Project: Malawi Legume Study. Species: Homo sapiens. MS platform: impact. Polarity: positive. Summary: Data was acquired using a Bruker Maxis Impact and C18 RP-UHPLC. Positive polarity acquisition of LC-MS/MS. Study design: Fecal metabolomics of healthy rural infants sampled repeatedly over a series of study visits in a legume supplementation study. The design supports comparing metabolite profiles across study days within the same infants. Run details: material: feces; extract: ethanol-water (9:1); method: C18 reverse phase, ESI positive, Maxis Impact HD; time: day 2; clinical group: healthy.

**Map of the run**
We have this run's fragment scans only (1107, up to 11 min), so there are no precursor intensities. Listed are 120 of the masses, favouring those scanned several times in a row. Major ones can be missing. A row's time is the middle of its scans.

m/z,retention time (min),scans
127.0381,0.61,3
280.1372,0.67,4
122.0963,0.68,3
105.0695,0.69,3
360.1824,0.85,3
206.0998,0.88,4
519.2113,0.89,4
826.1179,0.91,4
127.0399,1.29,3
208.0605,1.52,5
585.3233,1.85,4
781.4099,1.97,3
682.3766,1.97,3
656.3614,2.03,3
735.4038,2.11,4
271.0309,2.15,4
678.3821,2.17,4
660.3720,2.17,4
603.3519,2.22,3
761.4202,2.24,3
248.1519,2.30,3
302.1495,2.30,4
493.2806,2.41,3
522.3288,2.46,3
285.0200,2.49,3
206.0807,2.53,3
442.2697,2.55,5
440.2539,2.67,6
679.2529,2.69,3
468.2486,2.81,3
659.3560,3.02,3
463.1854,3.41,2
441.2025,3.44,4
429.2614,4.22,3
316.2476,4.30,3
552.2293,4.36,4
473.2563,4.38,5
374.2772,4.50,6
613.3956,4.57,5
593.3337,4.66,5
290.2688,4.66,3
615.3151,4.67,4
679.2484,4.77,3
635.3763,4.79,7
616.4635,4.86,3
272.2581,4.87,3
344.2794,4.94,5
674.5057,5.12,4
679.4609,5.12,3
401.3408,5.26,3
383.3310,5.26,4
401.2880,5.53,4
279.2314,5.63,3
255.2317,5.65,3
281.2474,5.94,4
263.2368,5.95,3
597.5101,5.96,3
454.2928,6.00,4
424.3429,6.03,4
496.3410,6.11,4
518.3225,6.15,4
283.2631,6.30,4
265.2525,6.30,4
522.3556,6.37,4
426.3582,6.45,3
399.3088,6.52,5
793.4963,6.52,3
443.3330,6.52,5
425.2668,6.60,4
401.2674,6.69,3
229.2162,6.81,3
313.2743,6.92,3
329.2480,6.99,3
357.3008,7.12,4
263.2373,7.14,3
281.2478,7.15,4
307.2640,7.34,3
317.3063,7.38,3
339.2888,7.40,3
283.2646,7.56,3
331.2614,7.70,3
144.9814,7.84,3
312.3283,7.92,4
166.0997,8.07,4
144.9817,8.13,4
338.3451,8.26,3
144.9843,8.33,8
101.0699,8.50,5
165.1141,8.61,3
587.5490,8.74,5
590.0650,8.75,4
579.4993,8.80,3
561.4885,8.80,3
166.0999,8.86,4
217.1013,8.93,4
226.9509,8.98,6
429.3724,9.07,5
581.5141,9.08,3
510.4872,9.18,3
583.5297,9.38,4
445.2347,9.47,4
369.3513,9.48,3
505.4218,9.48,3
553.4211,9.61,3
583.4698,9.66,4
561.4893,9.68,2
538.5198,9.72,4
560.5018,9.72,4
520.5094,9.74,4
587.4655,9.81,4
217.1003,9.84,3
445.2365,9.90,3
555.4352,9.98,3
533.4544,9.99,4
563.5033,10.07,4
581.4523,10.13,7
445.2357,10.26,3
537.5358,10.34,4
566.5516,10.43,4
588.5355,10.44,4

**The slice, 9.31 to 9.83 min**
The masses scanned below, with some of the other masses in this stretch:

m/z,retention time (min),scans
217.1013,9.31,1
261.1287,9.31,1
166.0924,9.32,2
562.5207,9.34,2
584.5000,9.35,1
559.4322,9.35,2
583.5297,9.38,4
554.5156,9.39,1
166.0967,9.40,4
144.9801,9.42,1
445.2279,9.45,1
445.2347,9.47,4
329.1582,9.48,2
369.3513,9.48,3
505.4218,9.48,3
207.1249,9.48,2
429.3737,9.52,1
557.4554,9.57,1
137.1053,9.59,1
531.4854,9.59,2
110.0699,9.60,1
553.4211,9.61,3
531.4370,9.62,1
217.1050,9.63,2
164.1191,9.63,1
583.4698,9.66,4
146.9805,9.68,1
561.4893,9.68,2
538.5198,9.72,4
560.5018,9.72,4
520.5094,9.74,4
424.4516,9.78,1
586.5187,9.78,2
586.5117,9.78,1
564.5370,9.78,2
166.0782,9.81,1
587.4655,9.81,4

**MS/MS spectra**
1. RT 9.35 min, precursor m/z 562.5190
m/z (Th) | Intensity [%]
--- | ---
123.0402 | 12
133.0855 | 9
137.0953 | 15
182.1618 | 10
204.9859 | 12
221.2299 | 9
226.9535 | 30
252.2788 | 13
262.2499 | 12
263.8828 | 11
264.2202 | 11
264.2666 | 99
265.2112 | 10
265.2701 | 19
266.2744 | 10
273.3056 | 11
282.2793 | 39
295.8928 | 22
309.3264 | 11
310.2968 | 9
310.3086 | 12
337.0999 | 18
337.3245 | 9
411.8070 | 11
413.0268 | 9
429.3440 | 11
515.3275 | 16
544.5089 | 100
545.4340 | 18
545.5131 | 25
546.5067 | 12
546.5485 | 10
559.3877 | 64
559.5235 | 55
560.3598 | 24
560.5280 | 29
ceramide; Cer 18:1;O2/18:2; C36H67NO3; [M+H]+.
Peak assignments: 137.0953 = C9H13O+; 262.2499 = C18H32N+; 264.2666 = C18H34N+; 282.2793 = C18H36NO+; 310.3086 = C20H40NO+; 544.5089 = C36H66NO2+ (H2O lost)

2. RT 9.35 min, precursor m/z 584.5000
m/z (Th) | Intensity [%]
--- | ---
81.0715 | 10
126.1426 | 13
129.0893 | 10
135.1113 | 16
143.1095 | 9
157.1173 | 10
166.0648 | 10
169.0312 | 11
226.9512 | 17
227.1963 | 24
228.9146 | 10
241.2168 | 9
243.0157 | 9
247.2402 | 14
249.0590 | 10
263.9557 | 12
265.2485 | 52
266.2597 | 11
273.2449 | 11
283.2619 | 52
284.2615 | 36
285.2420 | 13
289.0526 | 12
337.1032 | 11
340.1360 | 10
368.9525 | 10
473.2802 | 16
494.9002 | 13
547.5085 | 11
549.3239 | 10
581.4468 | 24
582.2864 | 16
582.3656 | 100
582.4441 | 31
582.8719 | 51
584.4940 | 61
Elutes with scan 1, and together they fit one molecule, C36H67NO3, as [M+H]+ there and [M+Na]+ here. That would make the ion C36H67NNaO3+.

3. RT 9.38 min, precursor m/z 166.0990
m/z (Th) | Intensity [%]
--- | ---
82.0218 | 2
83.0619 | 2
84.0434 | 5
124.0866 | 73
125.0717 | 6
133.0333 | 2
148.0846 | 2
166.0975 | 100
Likely formula C8H11N3O ([M+H]+, ion C8H12N3O+). (p = 0.81).
Candidates for C8H11N3O [M+H]+, with the chance of each: N-(2,4-diaminophenyl)acetamide, CC(=O)Nc1ccc(N)cc1N (6%); CC(=O)Nc1ccc(C)c(N)n1 (in silico) (5%); CC(=O)Nc1nc(N)ccc1C (in silico) (4%); CC(=O)Nc1cc(C)cc(N)n1 (in silico) (4%); not listed (81%)
Peak assignments: 84.0434 = C4H6NO+ (C4H6N2 lost); 124.0866 = C6H10N3+ (C2H2O lost); 125.0717 = C6H9N2O+ (C2H3N lost); 166.0975 = precursor

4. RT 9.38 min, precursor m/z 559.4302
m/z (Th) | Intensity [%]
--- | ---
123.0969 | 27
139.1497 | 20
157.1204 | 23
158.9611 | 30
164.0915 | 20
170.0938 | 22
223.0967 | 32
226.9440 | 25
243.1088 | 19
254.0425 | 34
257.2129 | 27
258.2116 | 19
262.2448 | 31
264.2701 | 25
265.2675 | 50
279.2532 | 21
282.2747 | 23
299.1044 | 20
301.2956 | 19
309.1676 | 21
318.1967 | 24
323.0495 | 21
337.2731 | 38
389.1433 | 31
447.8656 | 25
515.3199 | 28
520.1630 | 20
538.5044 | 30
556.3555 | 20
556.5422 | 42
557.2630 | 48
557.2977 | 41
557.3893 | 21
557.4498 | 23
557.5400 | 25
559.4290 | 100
Best ion formula, uncertain: C35H59O5+. A better scan would help confirm this.

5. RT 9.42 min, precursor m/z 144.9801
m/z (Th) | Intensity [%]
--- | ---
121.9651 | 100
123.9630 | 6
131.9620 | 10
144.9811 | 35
Likely inorganic or metal-containing ion. A better scan would help confirm this. (p = 0.64)

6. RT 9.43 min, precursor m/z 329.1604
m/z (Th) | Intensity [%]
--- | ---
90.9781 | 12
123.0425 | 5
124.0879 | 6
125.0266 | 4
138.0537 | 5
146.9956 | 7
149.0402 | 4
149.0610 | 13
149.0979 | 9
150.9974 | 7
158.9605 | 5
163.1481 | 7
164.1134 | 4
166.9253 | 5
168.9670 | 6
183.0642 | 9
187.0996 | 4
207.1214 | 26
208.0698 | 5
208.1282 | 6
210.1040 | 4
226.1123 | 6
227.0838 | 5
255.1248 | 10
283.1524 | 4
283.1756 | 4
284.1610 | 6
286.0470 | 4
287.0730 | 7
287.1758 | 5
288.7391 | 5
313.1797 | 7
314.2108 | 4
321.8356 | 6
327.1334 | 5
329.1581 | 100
Mass differences fit CH2O2 to 283.1524, C6H12O6 to 149.0979. Fragments with one fitting formula: 163.1481 C12H19+. Formula: undetermined. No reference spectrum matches.

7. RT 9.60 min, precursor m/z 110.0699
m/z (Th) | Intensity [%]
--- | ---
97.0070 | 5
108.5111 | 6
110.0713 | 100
Ion formula C5H8N3+; adduct and structure open. A better scan would help confirm this.

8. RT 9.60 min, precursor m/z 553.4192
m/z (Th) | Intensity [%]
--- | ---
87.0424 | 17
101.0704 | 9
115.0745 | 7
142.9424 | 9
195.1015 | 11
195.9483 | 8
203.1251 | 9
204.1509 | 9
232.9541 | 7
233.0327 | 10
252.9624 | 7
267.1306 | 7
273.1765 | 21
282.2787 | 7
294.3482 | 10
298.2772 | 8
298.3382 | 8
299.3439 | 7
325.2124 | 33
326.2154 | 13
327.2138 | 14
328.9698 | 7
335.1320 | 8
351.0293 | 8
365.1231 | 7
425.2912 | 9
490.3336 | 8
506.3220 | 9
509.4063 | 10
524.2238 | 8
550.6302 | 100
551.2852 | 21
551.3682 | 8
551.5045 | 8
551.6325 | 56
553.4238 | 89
Best ion formula, uncertain: C34H58NaO4+. A better scan would help confirm this. Much of the strong signal is not assigned to this ion.

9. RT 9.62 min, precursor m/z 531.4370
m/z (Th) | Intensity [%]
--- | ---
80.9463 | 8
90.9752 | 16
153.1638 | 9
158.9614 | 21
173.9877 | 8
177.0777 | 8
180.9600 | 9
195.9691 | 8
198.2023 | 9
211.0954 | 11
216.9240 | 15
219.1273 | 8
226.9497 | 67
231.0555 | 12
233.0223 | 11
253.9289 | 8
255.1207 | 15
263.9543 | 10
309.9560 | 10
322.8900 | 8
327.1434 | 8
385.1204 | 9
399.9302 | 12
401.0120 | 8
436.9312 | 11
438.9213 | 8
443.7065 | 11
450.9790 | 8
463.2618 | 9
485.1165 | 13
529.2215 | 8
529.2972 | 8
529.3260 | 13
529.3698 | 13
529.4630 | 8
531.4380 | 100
Best ion formula, uncertain: C32H60NaO4+. This ion alone may not settle the call.

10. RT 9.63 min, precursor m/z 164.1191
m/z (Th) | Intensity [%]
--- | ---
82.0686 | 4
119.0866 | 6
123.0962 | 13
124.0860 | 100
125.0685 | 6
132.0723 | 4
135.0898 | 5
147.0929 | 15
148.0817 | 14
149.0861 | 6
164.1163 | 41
Likely formula C9H13N3 ([M+H]+, ion C9H14N3+). (p = 0.74).
Peak assignments: 124.0860 = C6H10N3+ (C3H4 lost); 135.0898 = C8H11N2+ (CH3N lost); 147.0929 = C9H11N2+ (NH3 lost); 164.1163 = precursor

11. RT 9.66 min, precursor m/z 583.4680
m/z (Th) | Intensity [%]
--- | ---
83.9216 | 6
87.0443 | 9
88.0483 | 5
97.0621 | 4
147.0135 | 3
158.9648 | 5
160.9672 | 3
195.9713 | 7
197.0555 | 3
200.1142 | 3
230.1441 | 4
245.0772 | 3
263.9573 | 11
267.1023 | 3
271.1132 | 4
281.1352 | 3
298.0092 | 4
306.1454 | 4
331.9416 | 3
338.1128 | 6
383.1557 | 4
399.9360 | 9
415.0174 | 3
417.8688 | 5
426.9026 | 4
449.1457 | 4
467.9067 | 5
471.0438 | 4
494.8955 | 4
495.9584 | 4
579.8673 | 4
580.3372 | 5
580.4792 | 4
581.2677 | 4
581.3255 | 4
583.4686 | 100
Best ion formula, uncertain: C36H64NaO4+. This ion alone may not settle the call.

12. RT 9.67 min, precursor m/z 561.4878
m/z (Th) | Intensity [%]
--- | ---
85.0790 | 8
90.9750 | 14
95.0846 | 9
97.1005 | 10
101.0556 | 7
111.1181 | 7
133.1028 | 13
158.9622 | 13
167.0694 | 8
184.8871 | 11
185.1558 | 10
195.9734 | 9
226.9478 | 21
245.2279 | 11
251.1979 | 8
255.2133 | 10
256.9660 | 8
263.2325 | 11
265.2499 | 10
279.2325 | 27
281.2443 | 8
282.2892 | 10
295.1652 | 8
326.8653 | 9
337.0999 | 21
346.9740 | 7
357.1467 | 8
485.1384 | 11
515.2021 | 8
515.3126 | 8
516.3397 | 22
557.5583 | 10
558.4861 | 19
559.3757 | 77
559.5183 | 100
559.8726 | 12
Ion formula C36H65O4+; adduct and structure open. A better scan would help confirm this. Much of the strong signal is not assigned to this ion.

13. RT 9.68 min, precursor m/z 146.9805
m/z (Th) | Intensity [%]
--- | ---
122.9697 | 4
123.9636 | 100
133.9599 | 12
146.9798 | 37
Likely inorganic or metal-containing ion. (p = 0.80)

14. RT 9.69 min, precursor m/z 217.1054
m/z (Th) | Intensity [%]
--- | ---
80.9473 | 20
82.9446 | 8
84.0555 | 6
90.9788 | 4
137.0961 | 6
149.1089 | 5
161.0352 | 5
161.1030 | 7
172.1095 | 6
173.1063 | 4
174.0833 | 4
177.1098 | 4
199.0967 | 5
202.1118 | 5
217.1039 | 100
Likely inorganic or metal-containing ion. A better scan would help confirm this. (p = 0.76)

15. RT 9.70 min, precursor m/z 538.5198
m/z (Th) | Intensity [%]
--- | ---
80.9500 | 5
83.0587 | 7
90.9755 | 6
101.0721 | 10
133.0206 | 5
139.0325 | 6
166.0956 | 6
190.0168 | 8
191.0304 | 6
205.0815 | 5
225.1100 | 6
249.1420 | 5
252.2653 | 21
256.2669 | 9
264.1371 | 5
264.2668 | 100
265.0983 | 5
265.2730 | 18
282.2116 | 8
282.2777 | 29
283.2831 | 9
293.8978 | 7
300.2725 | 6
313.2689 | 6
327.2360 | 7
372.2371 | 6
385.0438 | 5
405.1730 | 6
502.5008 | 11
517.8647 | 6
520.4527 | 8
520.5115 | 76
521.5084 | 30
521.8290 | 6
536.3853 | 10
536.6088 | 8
Cer 18:1;O2/16:0, C34H67NO3, [M+H]+; ceramide by its class-specific fragments.
Peak assignments: 252.2653 = C17H34N+; 264.2668 = C18H34N+; 282.2777 = C18H36NO+; 502.5008 = C34H64NO+ (2 H2O lost); 520.5115 = C34H66NO2+ (H2O lost)

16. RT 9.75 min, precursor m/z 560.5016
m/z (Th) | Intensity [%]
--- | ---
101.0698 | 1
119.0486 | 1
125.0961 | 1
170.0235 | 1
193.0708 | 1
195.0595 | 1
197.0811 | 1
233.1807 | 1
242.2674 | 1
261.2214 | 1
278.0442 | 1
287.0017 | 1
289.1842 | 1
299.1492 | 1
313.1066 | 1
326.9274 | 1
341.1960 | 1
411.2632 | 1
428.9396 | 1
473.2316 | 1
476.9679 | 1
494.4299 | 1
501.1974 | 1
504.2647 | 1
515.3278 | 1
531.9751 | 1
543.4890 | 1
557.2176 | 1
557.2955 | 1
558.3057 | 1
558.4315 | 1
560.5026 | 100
Comes out with scan 15, and together they fit one molecule, C34H67NO3, as [M+H]+ there and [M+Na]+ here. Going by this scan only: Best ion formula, uncertain: C36H66NO3+. A better scan would help confirm this.

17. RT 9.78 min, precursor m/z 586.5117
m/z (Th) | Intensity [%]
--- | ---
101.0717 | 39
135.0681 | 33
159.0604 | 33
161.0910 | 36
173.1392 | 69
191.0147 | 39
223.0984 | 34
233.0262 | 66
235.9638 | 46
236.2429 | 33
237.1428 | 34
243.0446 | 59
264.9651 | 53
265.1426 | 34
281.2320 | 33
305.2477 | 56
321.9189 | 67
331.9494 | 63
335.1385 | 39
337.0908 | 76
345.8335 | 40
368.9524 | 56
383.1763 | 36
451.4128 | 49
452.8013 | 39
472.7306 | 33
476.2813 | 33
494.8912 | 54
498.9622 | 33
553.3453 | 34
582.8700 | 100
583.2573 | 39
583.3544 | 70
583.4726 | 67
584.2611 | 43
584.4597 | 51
Best ion formula, uncertain: C36H69NNaO3+. This ion alone may not settle the call.

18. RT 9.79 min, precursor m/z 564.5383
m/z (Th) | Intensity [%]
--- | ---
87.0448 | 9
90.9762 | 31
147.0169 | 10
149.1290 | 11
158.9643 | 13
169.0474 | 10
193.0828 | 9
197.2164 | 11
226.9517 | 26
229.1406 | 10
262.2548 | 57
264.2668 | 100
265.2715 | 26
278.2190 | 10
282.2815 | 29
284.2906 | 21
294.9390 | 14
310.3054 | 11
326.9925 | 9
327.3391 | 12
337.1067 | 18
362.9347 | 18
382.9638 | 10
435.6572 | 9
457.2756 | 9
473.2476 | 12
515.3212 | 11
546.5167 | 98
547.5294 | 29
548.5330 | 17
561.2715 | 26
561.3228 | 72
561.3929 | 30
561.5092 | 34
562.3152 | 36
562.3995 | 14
Likely formula C36H69NO3 ([M+H]+, ion C36H70NO3+). Much of the strong signal is not assigned to this ion.

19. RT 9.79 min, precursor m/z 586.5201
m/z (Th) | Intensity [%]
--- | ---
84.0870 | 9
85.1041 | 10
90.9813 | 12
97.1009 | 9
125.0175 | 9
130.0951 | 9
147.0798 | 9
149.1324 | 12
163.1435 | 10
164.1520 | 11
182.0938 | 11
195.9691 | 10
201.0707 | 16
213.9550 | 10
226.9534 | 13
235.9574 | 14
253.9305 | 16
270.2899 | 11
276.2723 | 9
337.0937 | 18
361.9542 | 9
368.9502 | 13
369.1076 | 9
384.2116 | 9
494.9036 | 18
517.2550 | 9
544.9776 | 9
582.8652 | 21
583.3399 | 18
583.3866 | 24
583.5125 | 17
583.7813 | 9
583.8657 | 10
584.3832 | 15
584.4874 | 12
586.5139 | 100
Comes out with scan 18, and together they fit one molecule, C36H69NO3, as [M+H]+ there and [M+Na]+ here. The ion is then C36H69NNaO3+.

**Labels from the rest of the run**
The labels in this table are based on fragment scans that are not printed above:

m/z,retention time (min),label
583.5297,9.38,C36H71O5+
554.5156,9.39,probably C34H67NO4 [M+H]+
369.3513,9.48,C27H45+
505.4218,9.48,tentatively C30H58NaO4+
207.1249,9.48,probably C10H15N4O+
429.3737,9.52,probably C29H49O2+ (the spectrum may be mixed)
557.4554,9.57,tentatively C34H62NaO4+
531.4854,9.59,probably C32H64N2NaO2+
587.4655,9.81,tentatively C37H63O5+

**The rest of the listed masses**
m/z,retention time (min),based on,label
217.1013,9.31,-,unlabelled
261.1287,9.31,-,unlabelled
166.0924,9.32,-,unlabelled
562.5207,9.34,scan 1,"Cer 18:1;O2/18:2, C36H67NO3 [M+H]+"
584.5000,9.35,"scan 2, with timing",probably [M+Na]+ of the molecule that gives 562.5207 (Cer 18:1;O2/18:2)
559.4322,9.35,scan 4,tentatively C35H59O5+
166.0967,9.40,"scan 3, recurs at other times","probably C8H11N3O [M+H]+ (perhaps background, or a peak's tail)"
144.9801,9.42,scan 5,probably an inorganic or metal-containing ion
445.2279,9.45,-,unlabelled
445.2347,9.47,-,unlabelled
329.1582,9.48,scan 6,unlabelled
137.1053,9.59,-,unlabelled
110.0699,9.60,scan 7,probably C5H8N3+
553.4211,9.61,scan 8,tentatively C34H58NaO4+ (the spectrum may be mixed)
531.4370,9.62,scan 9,tentatively C32H60NaO4+
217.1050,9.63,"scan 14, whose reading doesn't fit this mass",unlabelled
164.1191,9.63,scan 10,probably C9H13N3 [M+H]+
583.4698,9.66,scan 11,tentatively C36H64NaO4+
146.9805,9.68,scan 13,probably an inorganic or metal-containing ion
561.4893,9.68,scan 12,probably C36H65O4+ (the spectrum may be mixed)
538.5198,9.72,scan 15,"Cer 18:1;O2/16:0, C34H67NO3 [M+H]+"
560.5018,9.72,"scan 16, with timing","tentatively C36H66NO3+, though it may just be [M+Na]+ of the molecule that gives 538.5198 (Cer 18:1;O2/16:0)"
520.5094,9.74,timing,probably [M+H-H2O]+ of the molecule that gives 538.5198 (Cer 18:1;O2/16:0)
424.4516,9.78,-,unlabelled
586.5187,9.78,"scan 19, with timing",probably [M+Na]+ of the molecule that gives 564.5370 (C36H69NO3)
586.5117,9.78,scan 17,tentatively C36H69NNaO3+
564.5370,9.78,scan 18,probably C36H69NO3 [M+H]+ (the spectrum may be mixed)
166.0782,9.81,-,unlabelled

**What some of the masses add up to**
- At 9.34 min, 2 masses probably come from one molecule, Cer 18:1;O2/18:2 (C36H67NO3): 562.5207 [M+H]+ and 584.5000 [M+Na]+.
- At 9.72 min, 2 masses probably come from one molecule, Cer 18:1;O2/16:0 (C34H67NO3): 538.5198 [M+H]+ and 520.5094 [M+H-H2O]+.
- At 9.78 min, 2 masses probably come from one molecule, C36H69NO3: 564.5370 [M+H]+ and 586.5187 [M+Na]+.